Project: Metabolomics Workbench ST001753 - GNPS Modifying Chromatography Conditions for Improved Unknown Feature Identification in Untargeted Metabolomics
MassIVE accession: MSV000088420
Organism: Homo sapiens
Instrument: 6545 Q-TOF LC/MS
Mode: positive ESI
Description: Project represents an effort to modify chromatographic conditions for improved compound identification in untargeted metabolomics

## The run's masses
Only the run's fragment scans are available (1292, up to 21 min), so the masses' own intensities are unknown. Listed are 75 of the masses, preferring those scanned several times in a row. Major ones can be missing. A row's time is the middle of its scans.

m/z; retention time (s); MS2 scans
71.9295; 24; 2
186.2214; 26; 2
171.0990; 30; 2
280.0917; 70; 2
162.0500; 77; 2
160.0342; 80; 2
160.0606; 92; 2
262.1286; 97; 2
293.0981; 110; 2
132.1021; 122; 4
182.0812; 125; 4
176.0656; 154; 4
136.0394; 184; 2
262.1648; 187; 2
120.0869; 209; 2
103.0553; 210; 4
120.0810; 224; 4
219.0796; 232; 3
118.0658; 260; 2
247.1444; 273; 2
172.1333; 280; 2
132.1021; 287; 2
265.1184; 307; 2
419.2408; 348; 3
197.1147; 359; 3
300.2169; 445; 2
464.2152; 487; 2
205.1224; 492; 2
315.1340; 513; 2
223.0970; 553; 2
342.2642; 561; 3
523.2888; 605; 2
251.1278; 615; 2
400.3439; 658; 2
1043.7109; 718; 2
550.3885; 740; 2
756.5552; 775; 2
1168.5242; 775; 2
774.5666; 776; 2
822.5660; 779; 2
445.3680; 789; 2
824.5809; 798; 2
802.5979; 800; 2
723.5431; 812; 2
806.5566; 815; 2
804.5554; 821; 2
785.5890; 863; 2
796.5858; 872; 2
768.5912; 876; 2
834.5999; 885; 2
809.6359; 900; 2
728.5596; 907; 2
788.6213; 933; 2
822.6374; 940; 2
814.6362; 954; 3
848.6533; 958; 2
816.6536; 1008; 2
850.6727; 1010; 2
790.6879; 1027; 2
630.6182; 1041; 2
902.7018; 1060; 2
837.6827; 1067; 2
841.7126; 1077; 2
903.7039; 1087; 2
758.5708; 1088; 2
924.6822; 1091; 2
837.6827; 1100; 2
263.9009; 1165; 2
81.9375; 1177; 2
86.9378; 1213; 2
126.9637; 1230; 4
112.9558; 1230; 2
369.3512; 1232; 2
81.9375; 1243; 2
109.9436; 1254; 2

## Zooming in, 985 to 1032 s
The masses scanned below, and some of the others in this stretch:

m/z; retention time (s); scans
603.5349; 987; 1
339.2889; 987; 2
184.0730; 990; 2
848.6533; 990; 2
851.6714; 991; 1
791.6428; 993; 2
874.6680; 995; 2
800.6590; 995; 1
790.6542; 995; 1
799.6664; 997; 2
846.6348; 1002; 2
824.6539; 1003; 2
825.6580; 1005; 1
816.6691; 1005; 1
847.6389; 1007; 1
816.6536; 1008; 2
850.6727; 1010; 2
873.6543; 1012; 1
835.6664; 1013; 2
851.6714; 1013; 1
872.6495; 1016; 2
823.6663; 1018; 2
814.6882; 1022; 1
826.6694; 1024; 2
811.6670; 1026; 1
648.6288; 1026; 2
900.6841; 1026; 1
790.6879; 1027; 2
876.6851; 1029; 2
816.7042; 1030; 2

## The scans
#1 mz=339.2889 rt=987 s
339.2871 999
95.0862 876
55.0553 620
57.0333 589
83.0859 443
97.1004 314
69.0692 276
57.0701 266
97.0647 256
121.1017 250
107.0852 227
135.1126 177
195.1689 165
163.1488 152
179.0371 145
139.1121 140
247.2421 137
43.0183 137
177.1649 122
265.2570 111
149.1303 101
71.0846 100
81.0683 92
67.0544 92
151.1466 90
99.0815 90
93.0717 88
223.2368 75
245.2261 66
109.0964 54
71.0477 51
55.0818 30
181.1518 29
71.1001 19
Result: Assigned ions: 97.1004 C7H13+, 95.0862 C7H11+, 83.0859 C6H11+, 69.0692 C5H9+, 57.0701 C4H9+, 57.0333 C3H5O+. Composition C21H39O3+; not identified further. Likely class: Glycerolipids.

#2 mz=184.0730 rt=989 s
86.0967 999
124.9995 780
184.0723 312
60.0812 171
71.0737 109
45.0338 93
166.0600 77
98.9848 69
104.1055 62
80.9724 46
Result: Peaks explained: 124.9995 C2H6O4P+, 98.9848 H4O4P+, 86.0967 C5H12N+, 60.0812 C3H10N+, 45.0338 C2H5O+. Composition C5H15NO4P+; not identified further.

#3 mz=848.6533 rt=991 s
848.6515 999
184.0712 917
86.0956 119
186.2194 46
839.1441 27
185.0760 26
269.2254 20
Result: Best ion formula, uncertain: C48H92NNaO7P+. This ion alone may not settle the call.

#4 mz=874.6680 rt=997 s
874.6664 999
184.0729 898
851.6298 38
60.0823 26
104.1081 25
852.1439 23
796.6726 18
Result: Level 3: PC O-44:7 | C52H92NO7P | [M+H]+.

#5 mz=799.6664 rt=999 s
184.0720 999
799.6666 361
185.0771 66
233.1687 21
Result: [M+H]+ of SM 41:2;O2, C46H91N2O6P (rule-based lipid annotation).

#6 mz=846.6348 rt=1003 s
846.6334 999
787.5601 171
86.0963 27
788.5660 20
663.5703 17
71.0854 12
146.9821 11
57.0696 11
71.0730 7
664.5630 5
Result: Peaks explained: 787.5601 C45H81NaO7P+, 146.9821 C2H5NaO4P+, 86.0963 C5H12N+, 71.0854 C5H11+, 57.0696 C4H9+. C48H90NNaO7P+; most likely C48H90NO7P as [M+Na]+. No structure assigned.

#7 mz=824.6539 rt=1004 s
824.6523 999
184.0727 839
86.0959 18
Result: Elutes with scan 6, and together they fit one molecule, C48H90NO7P, as [M+Na]+ there and [M+H]+ here. [M+H]+ of PC O-40:4, C48H90NO7P.

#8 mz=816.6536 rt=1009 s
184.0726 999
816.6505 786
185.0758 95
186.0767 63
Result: C46H91NO8P+; most likely C46H90NO8P as [M+H]+. No structure assigned. Likely class: Glycerophospholipids.

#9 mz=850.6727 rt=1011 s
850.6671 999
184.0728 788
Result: Likely the lipid PC O-42:5 (C50H92NO7P, [M+H]+).

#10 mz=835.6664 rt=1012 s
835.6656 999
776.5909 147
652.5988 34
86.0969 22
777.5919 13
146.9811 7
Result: [M+Na]+ of SM 42:2;O2, C47H93N2O6P.

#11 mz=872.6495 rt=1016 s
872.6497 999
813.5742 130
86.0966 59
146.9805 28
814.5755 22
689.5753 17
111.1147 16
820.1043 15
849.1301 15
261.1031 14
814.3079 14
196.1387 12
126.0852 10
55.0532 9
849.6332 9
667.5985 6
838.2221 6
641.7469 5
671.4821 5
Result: Likely the lipid PC O-42:5 (C50H92NO7P, [M+Na]+). This ion alone may not settle the call.

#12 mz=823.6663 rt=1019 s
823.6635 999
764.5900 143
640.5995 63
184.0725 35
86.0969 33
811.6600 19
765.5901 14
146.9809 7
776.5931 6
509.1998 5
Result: C46H93N2NaO6P+; most likely C46H93N2O6P as [M+Na]+. No structure assigned.

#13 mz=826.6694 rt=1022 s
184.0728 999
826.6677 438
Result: C48H93NO7P+; most likely C48H92NO7P as [M+H]+. No structure assigned.

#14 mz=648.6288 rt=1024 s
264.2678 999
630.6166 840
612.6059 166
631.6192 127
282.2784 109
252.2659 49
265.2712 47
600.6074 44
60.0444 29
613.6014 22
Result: [M+H]+ of Cer 18:1;O2/24:1, C42H81NO3 (rule-based lipid annotation). Double-bond positions are not determined.

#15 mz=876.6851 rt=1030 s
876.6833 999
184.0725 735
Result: C52H95NO7P+; most likely C52H94NO7P as [M+H]+. No structure assigned. This scan alone may not settle the call.

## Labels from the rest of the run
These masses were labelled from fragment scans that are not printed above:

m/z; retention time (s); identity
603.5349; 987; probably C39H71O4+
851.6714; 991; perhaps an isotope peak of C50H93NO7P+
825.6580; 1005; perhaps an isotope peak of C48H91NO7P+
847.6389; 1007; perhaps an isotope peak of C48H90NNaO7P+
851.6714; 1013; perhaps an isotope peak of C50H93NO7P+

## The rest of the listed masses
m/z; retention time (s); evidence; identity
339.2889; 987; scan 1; C21H39O3+
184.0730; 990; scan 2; C5H15NO4P+
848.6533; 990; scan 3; tentatively C48H92NNaO7P+
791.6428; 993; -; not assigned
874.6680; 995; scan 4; PC O-44:7, C52H92NO7P [M+H]+
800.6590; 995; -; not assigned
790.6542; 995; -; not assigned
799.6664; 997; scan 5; SM 41:2;O2, C46H91N2O6P [M+H]+
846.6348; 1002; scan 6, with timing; probably [M+Na]+ of the molecule that gives 824.6539 (PC O-40:4)
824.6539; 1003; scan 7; PC O-40:4, C48H90NO7P [M+H]+
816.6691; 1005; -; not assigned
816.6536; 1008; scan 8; probably C46H90NO8P [M+H]+
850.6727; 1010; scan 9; likely PC O-42:5, C50H92NO7P [M+H]+
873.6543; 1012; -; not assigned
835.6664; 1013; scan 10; SM 42:2;O2, C47H93N2O6P [M+Na]+
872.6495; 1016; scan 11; likely PC O-42:5, C50H92NO7P [M+Na]+
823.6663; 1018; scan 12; probably C46H93N2O6P [M+Na]+
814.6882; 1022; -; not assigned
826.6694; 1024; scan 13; probably C48H92NO7P [M+H]+
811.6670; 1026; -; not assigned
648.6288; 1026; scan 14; Cer 18:1;O2/24:1, C42H81NO3 [M+H]+
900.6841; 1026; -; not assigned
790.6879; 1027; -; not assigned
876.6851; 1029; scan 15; probably C52H94NO7P [M+H]+
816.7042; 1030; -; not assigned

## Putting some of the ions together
- At 1003 s, 2 masses probably come from one molecule, PC O-40:4 (C48H90NO7P): 824.6539 [M+H]+ and 846.6348 [M+Na]+.